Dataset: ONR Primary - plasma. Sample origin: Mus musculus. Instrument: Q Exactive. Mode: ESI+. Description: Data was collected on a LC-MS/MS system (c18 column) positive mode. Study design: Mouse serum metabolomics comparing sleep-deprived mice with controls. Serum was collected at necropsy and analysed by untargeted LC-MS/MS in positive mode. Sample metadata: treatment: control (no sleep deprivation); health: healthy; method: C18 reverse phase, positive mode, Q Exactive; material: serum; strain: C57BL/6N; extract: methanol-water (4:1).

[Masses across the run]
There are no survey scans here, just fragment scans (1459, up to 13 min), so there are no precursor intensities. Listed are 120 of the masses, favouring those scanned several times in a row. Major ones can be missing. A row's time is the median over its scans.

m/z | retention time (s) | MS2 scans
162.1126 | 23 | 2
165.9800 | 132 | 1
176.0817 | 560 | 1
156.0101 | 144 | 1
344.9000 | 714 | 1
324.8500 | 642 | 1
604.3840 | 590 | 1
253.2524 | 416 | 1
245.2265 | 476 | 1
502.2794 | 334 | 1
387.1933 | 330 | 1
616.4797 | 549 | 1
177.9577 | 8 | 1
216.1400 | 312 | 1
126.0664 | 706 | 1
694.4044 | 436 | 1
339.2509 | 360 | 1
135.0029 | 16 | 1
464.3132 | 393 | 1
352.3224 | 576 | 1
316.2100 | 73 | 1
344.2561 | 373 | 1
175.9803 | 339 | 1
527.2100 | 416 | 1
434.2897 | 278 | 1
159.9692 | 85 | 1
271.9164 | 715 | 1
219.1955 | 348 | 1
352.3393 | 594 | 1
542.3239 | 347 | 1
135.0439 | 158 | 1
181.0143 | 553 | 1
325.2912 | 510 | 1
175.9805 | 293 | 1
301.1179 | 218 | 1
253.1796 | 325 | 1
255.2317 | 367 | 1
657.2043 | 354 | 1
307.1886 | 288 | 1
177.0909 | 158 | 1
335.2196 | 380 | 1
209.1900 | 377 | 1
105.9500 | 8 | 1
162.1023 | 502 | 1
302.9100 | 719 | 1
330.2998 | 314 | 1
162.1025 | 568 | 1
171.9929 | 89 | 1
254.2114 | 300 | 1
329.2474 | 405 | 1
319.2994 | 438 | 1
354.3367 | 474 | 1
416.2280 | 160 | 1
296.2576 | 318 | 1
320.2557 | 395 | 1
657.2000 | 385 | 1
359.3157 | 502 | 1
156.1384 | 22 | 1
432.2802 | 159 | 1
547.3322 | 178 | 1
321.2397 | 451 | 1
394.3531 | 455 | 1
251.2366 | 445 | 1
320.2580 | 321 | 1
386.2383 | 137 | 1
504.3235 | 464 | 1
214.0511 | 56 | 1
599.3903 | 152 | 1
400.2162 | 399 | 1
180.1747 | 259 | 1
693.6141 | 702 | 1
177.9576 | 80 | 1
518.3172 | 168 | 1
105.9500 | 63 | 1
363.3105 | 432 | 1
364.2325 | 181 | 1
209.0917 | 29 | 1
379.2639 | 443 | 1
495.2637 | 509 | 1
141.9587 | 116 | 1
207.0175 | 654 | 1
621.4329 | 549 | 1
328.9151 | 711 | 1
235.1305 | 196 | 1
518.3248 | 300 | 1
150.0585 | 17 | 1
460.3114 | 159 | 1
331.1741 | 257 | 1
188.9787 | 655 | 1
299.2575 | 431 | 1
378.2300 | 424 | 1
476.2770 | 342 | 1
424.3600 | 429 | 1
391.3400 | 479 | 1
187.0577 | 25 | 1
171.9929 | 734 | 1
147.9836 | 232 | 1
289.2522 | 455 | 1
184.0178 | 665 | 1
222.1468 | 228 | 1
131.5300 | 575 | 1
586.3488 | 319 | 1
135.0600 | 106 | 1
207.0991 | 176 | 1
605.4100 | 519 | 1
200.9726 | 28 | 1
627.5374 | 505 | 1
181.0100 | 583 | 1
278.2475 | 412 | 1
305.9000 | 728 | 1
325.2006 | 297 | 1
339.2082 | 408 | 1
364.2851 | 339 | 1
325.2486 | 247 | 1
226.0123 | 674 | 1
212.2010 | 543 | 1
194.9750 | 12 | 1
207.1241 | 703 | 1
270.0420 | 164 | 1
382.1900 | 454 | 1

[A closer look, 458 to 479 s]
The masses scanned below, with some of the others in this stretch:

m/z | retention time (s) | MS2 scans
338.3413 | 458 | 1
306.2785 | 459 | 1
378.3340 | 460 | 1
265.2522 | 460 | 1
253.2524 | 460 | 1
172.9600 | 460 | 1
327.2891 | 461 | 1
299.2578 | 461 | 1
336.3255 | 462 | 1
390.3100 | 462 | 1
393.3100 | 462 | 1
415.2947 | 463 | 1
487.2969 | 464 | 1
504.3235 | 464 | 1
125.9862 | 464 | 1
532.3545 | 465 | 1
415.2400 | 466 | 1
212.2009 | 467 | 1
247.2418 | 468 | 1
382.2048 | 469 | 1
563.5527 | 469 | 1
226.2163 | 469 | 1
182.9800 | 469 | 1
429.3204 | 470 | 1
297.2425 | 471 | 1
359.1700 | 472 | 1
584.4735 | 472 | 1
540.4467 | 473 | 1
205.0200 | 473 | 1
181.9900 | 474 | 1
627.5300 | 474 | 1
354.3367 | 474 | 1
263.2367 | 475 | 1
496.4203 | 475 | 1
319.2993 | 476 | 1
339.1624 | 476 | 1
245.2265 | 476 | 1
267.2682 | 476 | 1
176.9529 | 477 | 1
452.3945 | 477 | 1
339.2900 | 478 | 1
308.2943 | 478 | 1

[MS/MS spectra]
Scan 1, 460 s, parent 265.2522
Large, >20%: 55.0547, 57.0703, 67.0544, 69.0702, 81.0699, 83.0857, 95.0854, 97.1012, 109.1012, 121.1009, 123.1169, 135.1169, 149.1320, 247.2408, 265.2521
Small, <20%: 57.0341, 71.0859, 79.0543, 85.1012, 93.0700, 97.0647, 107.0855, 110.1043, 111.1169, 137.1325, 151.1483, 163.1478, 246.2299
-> Fragment formulas: 121.1009 C9H13+, 109.1012 C8H13+, 95.0854 C7H11+, 83.0857 C6H11+, 81.0699 C6H9+, 69.0702 C5H9+. Composition C18H33O+; not identified further. Confidence 1.00. Likely class: Fatty Acyls.

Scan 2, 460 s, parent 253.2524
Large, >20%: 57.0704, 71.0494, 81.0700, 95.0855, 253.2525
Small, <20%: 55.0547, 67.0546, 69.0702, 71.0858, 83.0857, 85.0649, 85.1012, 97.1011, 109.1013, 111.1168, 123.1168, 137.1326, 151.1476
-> Fragment formulas: 95.0855 C7H11+, 71.0494 C4H7O+, 57.0704 C4H9+. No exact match. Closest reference: stearic acid, CCCCCCCCCCCCCCCCCC(=O)O ([M+H-H2O]+ 267.2682), shifted by -14.0157 (-CH2). Ion formula C17H33O+. The scaffold is a hypothesis.

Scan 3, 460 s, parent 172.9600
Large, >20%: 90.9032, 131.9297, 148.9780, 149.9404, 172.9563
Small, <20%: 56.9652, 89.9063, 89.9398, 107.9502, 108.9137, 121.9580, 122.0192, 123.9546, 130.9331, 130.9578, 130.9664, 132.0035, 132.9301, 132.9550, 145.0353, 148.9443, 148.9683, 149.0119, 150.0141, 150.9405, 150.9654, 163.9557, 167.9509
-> Likely inorganic or metal-containing ion. Confidence 0.80.

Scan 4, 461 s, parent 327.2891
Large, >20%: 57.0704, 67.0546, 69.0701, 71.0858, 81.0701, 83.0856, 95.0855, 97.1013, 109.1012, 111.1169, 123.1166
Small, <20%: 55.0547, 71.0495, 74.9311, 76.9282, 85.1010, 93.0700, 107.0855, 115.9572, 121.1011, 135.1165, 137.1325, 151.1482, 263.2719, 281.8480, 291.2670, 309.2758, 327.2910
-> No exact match. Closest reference: MG 18:1 ([M+H-H2O]+ 339.2894), shifted by -12.0000 (-C). That gives C20H39O3+. The formula is firmer than the structure.

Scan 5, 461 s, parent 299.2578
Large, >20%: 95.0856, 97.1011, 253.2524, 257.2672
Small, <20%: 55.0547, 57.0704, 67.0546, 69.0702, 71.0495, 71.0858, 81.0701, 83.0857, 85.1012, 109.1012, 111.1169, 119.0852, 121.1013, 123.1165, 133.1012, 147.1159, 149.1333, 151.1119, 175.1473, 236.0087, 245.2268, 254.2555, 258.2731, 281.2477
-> Peaks explained: 253.2524 C17H33O+, 95.0856 C7H11+. Composition C18H35O3+; not identified further. Confidence 1.00. Likely class: Fatty Acyls.

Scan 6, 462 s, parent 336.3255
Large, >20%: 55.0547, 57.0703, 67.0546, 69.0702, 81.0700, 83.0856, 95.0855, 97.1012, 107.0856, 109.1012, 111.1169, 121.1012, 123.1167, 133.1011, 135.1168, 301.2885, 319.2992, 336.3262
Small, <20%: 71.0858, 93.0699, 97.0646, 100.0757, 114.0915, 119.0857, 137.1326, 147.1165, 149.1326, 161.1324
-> Assigned product ions: 319.2992 C22H39O+, 109.1012 C8H13+, 95.0855 C7H11+, 81.0700 C6H9+. Composition C22H42NO+; not identified further. Confidence 0.99.

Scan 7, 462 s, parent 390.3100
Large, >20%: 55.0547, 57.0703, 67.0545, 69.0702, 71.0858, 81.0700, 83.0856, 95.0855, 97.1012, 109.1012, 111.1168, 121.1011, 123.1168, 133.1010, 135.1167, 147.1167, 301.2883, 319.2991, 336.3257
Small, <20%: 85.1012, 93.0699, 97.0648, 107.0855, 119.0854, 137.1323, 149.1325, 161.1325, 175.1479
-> Low-mass fragments fit 97.1012 C7H13+, 95.0855 C7H11+, 83.0856 C6H11+, 81.0700 C6H9+, 69.0702 C5H9+.

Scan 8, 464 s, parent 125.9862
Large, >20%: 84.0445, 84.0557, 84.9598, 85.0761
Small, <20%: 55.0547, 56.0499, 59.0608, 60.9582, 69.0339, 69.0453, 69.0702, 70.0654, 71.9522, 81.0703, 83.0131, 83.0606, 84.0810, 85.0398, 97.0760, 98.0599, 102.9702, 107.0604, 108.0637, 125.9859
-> Not annotated.

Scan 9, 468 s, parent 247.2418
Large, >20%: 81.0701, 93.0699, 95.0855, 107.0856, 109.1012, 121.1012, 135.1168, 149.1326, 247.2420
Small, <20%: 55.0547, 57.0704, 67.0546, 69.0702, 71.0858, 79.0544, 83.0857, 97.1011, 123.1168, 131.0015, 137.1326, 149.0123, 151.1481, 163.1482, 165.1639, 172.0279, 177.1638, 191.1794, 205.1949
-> Fragments: 135.1168 C10H15+, 121.1012 C9H13+. Composition C18H31+; not identified further. Confidence 1.00.

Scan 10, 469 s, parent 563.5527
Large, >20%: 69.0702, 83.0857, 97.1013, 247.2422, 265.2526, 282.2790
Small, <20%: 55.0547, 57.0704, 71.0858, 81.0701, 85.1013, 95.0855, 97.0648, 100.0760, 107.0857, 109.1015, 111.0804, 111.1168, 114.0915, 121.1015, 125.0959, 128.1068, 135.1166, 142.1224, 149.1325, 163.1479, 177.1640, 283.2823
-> Assigned ions: 282.2790 C18H36NO+, 265.2526 C18H33O+, 97.1013 C7H13+, 83.0857 C6H11+. Composition C36H71N2O2+; not identified further. Confidence 1.00. Likely class: Fatty Acyls.

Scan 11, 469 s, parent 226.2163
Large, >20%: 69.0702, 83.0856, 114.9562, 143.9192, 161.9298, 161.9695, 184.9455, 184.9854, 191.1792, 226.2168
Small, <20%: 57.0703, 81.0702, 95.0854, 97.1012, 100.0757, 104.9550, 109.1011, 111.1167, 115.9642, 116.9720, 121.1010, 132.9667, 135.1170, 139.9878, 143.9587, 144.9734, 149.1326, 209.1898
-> Best ion formula, uncertain: C14H28NO+. This scan alone may not settle the call. Much of the strong signal is not assigned to this ion.

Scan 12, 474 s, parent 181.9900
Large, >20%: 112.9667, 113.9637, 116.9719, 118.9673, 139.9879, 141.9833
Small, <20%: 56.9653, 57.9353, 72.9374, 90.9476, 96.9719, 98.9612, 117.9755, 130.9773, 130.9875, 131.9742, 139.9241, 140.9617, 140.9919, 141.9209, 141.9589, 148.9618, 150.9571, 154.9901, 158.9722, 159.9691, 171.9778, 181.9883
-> Likely inorganic or metal-containing ion. Confidence 0.80.

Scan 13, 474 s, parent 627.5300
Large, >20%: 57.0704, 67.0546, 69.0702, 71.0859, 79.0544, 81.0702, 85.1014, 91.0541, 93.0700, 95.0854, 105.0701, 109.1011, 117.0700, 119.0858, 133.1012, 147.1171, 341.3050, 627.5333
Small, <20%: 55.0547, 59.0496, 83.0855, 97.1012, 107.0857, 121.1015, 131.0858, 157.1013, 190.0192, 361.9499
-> Low-mass fragments fit 95.0854 C7H11+, 91.0541 C7H7+, 81.0702 C6H9+, 71.0859 C5H11+, 57.0704 C4H9+.

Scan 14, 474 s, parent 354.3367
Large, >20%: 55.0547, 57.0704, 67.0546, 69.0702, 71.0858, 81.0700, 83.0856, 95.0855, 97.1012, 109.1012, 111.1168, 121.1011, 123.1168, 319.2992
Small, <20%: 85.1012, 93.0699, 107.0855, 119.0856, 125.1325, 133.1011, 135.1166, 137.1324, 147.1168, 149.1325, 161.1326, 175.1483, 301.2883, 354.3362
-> Assigned ions: 97.1012 C7H13+, 95.0855 C7H11+, 83.0856 C6H11+, 69.0702 C5H9+. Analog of FA 22:1 amide; mass difference +15.9949, +O. That gives C22H43NO2 ([M+H]+). Likely change: an extra oxygen (hydroxylated or oxidized form). The formula is firmer than the structure.

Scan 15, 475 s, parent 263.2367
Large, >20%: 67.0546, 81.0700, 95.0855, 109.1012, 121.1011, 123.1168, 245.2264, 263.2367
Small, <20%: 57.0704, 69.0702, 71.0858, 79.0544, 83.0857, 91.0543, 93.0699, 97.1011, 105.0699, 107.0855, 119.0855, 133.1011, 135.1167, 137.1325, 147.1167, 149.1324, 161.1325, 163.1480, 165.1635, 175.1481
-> Peaks explained: 95.0855 C7H11+, 81.0700 C6H9+. Composition C18H31O+; not identified further. Confidence 1.00. Likely class: Fatty Acyls.

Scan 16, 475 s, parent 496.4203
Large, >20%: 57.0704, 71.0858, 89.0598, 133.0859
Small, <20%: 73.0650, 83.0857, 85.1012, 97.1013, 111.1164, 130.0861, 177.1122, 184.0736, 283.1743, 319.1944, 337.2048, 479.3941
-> Peaks explained: 479.3941 C26H55O7+, 283.1743 C12H27O7+, 85.1012 C6H13+, 73.0650 C4H9O+, 71.0858 C5H11+, 57.0704 C4H9+. Tentatively 3,6,9,12,15,18-Hexaoxadotriacontan-1-ol, CCCCCCCCCCCCCCOCCOCCOCCOCCOCCOCCO or a related isomer (C26H54O7, [M+NH4]+). Confidence 0.58. Likely class: Organooxygen compounds.

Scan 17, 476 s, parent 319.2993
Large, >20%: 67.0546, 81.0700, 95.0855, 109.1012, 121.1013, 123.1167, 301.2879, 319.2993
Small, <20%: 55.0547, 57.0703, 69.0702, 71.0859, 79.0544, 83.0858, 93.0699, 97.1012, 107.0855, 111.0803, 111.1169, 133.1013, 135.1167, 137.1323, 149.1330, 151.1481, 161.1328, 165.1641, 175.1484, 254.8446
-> Fragment formulas: 109.1012 C8H13+, 95.0855 C7H11+, 81.0700 C6H9+. Composition C22H39O+; not identified further. Confidence 1.00. Likely class: Fatty Acyls.

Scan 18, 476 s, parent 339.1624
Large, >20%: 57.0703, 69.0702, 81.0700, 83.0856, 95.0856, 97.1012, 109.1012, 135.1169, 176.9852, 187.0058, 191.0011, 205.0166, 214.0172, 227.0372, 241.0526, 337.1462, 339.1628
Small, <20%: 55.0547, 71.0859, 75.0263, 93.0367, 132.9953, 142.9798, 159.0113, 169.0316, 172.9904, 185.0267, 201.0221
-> Low-mass fragments fit 97.1012 C7H13+, 95.0856 C7H11+, 83.0856 C6H11+, 81.0700 C6H9+, 69.0702 C5H9+.

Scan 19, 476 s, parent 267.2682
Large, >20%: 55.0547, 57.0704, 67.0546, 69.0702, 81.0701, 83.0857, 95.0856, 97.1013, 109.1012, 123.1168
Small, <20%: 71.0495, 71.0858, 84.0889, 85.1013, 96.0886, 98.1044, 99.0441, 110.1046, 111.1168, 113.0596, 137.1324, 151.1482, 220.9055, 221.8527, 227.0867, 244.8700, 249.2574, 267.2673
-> Assigned ions: 109.1012 C8H13+, 95.0856 C7H11+. Composition C18H35O+; not identified further. Confidence 1.00. Likely class: Fatty Acyls.

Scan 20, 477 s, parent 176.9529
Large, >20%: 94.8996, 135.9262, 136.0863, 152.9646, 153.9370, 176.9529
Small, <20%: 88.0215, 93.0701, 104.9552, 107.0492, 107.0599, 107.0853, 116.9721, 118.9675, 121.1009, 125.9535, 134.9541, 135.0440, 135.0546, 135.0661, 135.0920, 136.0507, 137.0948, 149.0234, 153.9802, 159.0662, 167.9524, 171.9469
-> Not annotated.

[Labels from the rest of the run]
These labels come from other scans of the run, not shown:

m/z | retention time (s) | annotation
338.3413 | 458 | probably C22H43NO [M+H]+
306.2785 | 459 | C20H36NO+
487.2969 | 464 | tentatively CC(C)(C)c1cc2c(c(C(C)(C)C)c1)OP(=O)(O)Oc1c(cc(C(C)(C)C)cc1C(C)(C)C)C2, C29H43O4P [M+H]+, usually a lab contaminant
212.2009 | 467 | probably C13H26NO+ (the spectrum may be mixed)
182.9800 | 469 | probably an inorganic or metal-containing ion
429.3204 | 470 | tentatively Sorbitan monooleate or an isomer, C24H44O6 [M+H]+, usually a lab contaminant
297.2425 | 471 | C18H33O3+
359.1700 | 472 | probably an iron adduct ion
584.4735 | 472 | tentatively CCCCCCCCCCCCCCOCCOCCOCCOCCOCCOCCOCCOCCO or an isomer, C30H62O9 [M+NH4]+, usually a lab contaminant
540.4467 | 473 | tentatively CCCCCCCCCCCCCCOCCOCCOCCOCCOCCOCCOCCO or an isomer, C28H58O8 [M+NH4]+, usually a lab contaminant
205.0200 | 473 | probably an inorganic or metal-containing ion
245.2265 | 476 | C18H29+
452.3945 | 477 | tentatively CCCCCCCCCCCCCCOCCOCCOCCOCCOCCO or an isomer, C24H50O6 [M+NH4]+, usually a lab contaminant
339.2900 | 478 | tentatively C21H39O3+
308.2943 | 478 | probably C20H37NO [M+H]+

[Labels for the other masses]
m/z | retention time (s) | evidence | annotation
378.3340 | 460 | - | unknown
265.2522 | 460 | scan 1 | C18H33O+
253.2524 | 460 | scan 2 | C17H33O+
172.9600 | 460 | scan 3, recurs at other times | probably an inorganic or metal-containing ion (perhaps background, or a peak's tail)
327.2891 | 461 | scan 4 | C20H39O3+
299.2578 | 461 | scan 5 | C18H35O3+
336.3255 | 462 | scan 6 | C22H42NO+
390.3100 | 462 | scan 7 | unknown
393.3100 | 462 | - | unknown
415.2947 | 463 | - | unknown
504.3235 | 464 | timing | probably [M+NH4]+ of the molecule that gives 487.2969 (C29H43O4P), usually a lab contaminant
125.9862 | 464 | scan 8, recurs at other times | unknown (perhaps background, or a peak's tail)
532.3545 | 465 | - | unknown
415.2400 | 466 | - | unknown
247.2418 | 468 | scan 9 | C18H31+
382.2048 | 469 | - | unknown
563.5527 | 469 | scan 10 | C36H71N2O2+
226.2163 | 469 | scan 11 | tentatively C14H28NO+ (the spectrum may be mixed)
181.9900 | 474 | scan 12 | probably an inorganic or metal-containing ion
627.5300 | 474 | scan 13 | unknown
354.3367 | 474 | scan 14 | probably C22H43NO2 [M+H]+
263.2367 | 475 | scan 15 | C18H31O+
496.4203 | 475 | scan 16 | tentatively 3,6,9,12,15,18-Hexaoxadotriacontan-1-ol or an isomer, C26H54O7 [M+NH4]+, usually a lab contaminant
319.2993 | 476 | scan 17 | C22H39O+
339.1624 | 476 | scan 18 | unknown
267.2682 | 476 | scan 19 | C18H35O+
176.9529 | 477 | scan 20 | unknown

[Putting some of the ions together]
- At 464 s, 2 masses probably come from one molecule, tentatively CC(C)(C)c1cc2c(c(C(C)(C)C)c1)OP(=O)(O)Oc1c(cc(C(C)(C)C)cc1C(C)(C)C)C2 (C29H43O4P), usually a lab contaminant: 487.2969 [M+H]+ and 504.3235 [M+NH4]+.